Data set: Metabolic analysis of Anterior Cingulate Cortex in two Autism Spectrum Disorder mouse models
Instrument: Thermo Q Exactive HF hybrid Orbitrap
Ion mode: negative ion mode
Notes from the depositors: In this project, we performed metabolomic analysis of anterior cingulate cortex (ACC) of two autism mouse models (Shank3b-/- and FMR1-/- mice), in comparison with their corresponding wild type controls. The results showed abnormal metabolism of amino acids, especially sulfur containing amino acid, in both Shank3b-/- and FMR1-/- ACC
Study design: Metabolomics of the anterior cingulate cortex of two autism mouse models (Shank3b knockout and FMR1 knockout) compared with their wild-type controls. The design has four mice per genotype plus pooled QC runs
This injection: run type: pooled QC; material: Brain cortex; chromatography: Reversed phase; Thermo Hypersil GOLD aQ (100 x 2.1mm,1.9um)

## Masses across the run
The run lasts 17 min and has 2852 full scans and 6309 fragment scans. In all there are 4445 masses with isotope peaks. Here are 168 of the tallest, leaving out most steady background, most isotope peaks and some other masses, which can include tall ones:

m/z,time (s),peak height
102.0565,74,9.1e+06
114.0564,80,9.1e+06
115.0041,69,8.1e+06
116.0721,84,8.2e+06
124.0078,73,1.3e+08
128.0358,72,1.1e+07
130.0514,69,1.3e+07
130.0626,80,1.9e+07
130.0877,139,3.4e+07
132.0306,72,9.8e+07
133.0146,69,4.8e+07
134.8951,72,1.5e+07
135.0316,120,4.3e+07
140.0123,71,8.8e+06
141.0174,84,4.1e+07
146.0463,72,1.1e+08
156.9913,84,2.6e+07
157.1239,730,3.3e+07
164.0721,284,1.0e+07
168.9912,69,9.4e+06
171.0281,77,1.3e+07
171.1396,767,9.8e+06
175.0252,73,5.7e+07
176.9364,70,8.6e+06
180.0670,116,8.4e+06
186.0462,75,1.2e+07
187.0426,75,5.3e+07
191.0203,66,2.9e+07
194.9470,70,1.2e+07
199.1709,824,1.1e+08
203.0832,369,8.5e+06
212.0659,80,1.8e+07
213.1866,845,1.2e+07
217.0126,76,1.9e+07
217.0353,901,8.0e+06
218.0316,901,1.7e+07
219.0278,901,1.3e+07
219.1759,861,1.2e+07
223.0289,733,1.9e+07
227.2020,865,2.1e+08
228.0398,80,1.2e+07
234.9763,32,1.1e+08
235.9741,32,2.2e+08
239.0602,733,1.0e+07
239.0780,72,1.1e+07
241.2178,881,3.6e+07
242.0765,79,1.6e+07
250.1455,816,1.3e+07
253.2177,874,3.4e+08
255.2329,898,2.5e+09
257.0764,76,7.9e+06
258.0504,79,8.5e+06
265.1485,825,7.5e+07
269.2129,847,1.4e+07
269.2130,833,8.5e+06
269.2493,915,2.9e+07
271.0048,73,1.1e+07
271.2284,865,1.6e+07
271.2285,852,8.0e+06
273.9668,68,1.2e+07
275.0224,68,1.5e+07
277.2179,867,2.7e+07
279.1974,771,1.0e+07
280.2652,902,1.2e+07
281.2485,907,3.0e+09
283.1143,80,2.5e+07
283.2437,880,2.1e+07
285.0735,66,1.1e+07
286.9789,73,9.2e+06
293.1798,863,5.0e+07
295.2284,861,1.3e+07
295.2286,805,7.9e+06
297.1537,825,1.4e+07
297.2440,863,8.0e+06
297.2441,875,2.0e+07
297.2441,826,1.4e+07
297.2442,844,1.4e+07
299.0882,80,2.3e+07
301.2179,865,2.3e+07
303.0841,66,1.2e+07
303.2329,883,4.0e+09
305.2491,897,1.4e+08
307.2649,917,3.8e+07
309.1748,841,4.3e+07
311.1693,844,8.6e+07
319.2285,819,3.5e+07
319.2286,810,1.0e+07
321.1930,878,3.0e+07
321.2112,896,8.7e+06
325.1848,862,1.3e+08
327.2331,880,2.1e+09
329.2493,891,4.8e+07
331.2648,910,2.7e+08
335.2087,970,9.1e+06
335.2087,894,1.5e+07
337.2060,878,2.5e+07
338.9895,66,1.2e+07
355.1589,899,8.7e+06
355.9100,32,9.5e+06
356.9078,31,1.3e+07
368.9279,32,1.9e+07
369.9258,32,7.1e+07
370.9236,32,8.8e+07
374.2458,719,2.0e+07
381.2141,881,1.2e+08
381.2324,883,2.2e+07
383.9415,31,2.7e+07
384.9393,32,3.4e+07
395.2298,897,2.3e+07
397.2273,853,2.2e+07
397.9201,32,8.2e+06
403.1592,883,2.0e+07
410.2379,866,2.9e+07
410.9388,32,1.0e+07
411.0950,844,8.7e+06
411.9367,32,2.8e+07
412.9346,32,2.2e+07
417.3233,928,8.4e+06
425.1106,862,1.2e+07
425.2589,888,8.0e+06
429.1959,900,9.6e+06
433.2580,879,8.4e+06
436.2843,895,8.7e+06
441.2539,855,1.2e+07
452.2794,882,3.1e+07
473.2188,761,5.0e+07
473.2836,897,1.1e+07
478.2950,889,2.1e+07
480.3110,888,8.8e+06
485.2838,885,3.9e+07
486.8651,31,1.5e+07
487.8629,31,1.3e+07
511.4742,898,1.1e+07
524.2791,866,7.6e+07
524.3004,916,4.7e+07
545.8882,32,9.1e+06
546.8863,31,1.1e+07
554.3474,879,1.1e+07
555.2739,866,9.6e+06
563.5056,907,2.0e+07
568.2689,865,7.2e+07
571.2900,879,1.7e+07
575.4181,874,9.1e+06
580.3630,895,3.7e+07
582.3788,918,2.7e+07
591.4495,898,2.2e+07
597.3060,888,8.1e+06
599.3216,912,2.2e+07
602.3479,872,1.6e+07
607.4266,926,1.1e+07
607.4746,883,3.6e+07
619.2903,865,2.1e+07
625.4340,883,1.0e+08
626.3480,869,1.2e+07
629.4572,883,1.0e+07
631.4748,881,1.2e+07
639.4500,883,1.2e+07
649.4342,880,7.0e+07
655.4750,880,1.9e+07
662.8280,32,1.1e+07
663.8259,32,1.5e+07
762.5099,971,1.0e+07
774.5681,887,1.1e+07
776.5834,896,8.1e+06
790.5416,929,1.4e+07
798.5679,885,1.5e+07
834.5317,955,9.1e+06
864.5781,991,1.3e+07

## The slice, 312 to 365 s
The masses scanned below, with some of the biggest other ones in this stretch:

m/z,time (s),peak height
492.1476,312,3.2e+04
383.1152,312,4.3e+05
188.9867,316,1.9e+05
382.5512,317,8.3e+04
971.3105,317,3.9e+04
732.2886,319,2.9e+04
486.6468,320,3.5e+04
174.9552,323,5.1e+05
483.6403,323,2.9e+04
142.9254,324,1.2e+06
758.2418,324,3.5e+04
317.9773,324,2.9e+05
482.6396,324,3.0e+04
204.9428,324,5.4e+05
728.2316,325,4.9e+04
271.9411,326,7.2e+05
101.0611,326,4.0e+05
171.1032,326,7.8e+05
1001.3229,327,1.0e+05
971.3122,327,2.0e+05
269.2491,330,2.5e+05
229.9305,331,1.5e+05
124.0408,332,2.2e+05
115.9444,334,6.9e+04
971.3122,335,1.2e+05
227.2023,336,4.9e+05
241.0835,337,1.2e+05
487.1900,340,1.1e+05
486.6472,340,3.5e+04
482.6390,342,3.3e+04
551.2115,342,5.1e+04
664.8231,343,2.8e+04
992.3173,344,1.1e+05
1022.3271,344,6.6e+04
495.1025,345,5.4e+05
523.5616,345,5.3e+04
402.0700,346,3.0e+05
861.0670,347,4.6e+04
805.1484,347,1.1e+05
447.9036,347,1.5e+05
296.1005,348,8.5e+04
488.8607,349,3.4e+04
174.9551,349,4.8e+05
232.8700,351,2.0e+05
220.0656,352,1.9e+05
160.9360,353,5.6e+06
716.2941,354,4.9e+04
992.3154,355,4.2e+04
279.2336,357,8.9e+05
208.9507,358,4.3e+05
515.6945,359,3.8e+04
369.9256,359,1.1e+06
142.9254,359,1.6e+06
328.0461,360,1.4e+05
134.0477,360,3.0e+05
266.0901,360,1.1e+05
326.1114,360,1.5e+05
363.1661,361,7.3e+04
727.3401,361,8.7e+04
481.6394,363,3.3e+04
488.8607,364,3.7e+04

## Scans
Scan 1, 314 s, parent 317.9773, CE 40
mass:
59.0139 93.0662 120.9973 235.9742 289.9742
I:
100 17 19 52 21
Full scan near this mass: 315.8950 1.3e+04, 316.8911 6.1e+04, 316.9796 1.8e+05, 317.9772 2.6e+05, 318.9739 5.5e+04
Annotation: Reads as salt cluster ion (C6H11NO8PNaK-). This scan alone may not settle the call.

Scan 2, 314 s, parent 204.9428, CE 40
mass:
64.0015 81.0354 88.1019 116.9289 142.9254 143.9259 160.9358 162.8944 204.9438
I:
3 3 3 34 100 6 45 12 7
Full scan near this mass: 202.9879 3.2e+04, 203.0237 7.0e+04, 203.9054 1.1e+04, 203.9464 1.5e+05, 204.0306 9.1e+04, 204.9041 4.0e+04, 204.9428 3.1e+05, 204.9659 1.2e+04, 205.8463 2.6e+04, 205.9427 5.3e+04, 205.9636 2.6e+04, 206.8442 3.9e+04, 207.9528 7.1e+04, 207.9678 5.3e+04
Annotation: Reads as inorganic or metal-containing ion.

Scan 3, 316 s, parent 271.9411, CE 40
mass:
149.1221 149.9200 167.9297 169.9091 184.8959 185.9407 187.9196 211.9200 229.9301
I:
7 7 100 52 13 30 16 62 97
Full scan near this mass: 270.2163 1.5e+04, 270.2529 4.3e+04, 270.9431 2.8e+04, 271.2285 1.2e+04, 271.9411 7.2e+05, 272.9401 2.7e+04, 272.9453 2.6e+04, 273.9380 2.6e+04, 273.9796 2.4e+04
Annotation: Reads as inorganic or metal-containing ion.

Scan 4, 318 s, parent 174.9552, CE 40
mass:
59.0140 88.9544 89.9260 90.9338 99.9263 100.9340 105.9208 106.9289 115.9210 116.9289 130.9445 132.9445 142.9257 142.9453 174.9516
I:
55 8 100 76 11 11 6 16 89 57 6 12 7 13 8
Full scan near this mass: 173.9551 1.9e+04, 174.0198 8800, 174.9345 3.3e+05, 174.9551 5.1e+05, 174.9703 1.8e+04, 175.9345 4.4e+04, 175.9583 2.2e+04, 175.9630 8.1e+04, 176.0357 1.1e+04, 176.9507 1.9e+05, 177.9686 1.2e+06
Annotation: Reads as inorganic or metal-containing ion.

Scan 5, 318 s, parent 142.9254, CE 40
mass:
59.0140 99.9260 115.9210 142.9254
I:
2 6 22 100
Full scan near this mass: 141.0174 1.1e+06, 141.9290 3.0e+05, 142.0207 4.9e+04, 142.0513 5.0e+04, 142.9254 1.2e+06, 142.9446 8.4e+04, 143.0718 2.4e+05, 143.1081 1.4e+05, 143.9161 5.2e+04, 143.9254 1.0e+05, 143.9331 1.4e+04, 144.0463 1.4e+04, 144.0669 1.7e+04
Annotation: Tentative composition C3BrN2-. This scan alone may not settle the call.

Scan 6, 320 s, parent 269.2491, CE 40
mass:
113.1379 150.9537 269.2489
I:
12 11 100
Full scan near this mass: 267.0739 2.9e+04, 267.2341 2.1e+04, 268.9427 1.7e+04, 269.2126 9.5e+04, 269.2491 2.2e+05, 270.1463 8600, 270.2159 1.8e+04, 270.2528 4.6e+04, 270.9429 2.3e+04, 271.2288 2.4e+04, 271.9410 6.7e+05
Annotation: Tentative composition C17H33O2-. This scan alone may not settle the call.

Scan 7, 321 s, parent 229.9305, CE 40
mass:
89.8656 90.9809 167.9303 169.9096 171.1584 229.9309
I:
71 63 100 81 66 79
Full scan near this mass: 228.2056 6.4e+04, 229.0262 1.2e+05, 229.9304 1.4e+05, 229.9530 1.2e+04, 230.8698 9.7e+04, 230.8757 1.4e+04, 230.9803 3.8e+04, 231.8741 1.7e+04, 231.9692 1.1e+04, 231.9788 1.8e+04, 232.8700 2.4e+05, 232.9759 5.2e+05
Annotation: Reads as inorganic or metal-containing ion.

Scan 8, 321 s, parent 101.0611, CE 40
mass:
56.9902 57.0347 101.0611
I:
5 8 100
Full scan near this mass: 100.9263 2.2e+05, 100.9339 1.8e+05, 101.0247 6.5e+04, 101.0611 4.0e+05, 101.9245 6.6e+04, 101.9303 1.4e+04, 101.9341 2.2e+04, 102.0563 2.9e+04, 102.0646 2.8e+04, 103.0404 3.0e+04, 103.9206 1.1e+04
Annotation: Likely formula C5H10O2 ([M-H]-, ion C5H9O2-). This scan alone may not settle the call. The spectrum may be mixed.
Structure candidates for C5H10O2 [M-H]-, most likely first: isovalerate, CC(C)CC(=O)O: 0.28 | Pivalic acid, CC(C)(C)C(=O)O: 0.07 | not listed: 0.65
Fragment ions: 101.0611 C5H9O2- precursor | 57.0347 C3H5O-

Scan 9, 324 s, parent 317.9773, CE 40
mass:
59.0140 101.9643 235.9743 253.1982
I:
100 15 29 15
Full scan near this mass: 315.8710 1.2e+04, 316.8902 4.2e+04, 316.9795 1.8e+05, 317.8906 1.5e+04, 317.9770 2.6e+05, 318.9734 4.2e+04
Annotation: Reads as salt cluster ion (C6H11NO8PNaK-). This scan alone may not settle the call.

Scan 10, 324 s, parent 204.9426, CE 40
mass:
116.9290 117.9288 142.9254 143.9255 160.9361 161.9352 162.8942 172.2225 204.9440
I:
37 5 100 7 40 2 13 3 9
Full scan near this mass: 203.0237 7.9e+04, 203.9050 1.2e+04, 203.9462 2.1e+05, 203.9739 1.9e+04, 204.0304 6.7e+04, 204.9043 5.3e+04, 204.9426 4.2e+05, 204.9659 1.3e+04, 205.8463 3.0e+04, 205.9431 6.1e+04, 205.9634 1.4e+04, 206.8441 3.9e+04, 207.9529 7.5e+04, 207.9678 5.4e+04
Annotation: Reads as inorganic or metal-containing ion.

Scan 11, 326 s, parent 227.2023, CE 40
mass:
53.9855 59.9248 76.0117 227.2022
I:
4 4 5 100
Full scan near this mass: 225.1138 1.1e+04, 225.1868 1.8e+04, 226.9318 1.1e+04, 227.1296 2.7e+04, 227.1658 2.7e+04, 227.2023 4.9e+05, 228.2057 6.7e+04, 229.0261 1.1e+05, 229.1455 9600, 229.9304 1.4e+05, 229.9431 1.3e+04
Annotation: Ion formula C14H27O2-; adduct and structure open.

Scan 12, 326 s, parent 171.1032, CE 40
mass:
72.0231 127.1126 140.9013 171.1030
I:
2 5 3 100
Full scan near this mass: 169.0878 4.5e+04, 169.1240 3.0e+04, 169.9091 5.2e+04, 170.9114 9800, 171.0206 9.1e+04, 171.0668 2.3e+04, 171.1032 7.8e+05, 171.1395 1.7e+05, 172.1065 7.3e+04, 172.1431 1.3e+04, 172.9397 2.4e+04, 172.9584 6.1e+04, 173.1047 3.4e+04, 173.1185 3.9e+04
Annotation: Ion formula C9H15O3-; adduct and structure open.

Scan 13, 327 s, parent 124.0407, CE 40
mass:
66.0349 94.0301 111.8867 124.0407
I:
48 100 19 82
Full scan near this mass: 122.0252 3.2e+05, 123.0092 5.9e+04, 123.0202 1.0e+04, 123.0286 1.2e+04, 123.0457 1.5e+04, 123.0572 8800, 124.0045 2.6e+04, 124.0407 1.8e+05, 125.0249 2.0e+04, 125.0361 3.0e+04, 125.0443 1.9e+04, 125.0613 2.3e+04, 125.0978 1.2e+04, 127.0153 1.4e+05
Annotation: Likely formula C6H7NO2 ([M-H]-, ion C6H6NO2-).
Structure candidates for C6H7NO2 [M-H]-, most likely first: 5-(hydroxymethyl)-1H-pyrrole-2-carbaldehyde, O=Cc1ccc(CO)[nH]1: 0.13 | 2-hydroxy-1-(1H-pyrrol-2-yl)ethanone, O=C(CO)c1ccc[nH]1 (in silico): 0.06 | 6-(hydroxymethyl)pyridin-3-ol, OCc1ccc(O)cn1: 0.05 | not listed: 0.76
Fragment ions: 124.0407 C6H6NO2- precursor | 94.0301 C5H4NO- | 66.0349 C4H4N-

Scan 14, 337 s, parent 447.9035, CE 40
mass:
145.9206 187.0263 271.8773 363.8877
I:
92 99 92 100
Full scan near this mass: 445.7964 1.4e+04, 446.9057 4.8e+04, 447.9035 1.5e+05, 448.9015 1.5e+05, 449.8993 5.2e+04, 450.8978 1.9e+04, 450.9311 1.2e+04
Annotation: Reads as inorganic or metal-containing ion.

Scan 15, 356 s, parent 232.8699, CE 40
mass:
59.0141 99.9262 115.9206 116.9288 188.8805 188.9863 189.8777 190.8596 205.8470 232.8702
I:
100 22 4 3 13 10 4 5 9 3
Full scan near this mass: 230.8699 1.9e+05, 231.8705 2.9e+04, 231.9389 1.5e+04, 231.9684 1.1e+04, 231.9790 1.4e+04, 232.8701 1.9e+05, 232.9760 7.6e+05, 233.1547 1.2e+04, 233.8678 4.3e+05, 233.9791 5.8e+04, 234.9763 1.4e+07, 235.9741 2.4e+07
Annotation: Reads as inorganic or metal-containing ion. The spectrum may be mixed.

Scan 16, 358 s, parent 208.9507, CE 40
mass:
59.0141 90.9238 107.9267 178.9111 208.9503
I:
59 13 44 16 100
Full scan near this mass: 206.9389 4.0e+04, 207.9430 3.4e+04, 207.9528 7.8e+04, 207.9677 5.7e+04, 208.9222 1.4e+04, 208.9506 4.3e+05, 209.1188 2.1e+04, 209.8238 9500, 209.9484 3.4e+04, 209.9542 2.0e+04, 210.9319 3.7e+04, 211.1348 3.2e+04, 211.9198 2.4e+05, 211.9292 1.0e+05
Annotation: Reads as inorganic or metal-containing ion.

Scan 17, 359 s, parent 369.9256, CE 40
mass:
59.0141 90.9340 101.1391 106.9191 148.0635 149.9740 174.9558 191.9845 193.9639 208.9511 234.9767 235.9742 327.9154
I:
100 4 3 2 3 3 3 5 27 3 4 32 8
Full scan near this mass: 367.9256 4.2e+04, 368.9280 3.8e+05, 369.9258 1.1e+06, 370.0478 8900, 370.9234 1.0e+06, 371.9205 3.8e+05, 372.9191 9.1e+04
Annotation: Reads as inorganic or metal-containing ion.

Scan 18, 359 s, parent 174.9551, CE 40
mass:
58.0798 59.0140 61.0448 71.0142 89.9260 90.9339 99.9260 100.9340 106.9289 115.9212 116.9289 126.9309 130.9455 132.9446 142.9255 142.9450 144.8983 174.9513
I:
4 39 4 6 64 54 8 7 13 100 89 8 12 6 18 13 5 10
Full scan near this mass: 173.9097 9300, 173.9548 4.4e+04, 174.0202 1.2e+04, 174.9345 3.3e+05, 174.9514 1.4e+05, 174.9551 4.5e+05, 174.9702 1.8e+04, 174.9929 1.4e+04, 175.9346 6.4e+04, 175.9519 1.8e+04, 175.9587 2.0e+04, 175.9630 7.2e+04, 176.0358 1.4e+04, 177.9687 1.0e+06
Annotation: Reads as inorganic or metal-containing ion. The spectrum may be mixed.

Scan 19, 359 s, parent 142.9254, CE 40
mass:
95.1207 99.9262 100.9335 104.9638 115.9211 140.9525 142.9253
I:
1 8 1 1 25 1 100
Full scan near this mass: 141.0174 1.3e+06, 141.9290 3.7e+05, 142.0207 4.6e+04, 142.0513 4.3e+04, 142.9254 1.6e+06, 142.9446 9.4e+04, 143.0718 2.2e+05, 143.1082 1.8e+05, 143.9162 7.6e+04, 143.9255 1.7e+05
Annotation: Tentative composition C3BrN2-. This scan alone may not settle the call.

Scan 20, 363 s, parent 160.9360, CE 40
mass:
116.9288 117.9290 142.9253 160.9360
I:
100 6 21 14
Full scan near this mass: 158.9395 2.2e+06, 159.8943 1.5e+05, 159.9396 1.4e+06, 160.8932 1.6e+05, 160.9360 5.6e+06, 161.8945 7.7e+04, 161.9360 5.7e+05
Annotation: Reads as inorganic or metal-containing ion.

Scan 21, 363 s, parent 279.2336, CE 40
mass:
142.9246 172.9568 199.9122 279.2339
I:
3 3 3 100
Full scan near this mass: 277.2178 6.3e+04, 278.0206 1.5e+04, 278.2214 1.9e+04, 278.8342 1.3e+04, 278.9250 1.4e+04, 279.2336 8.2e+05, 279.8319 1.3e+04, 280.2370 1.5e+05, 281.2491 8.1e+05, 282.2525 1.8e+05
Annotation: Tentative composition C18H31O2-.

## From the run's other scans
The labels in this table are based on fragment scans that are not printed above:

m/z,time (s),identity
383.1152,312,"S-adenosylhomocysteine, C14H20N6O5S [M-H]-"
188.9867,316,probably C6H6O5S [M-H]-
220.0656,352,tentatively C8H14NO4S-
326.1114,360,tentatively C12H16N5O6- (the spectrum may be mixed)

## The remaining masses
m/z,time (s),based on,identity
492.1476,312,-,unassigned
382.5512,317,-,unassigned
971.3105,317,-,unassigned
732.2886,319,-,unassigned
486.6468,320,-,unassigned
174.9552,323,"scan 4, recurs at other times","probably an inorganic or metal-containing ion (perhaps background, or a peak's tail)"
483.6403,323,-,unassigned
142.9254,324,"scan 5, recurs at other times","tentatively C3BrN2- (perhaps background, or a peak's tail)"
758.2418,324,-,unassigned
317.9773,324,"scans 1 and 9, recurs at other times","probably a salt cluster ion (perhaps background, or a peak's tail)"
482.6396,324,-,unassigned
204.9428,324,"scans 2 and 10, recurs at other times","probably an inorganic or metal-containing ion (perhaps background, or a peak's tail)"
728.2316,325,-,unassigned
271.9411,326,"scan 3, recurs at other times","probably an inorganic or metal-containing ion (perhaps background, or a peak's tail)"
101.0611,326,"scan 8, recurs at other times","probably C5H10O2 [M-H]- (the spectrum may be mixed) (perhaps background, or a peak's tail)"
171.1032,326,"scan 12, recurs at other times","probably C9H15O3- (perhaps background, or a peak's tail)"
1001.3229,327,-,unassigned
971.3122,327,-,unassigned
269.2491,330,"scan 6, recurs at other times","tentatively C17H33O2- (perhaps background, or a peak's tail)"
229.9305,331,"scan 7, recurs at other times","probably an inorganic or metal-containing ion (perhaps background, or a peak's tail)"
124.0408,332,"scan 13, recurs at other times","probably C6H7NO2 [M-H]- (perhaps background, or a peak's tail)"
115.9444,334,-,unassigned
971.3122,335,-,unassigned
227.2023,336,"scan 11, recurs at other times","probably C14H27O2- (perhaps background, or a peak's tail)"
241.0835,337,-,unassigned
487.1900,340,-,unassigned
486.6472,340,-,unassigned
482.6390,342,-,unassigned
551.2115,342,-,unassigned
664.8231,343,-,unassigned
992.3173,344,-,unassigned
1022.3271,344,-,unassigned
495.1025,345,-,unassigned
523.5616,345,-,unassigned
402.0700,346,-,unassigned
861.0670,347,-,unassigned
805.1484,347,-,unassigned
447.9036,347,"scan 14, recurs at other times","probably an inorganic or metal-containing ion (perhaps background, or a peak's tail)"
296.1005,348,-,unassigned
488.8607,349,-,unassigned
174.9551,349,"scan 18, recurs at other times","probably an inorganic or metal-containing ion (perhaps background, or a peak's tail)"
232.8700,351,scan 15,probably an inorganic or metal-containing ion
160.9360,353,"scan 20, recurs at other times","probably an inorganic or metal-containing ion (perhaps background, or a peak's tail)"
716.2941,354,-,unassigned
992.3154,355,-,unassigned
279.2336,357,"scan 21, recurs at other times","tentatively C18H31O2- (perhaps background, or a peak's tail)"
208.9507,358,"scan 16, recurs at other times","probably an inorganic or metal-containing ion (perhaps background, or a peak's tail)"
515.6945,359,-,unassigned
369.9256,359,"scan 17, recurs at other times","probably an inorganic or metal-containing ion (perhaps background, or a peak's tail)"
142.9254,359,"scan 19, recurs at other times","tentatively C3BrN2- (perhaps background, or a peak's tail)"
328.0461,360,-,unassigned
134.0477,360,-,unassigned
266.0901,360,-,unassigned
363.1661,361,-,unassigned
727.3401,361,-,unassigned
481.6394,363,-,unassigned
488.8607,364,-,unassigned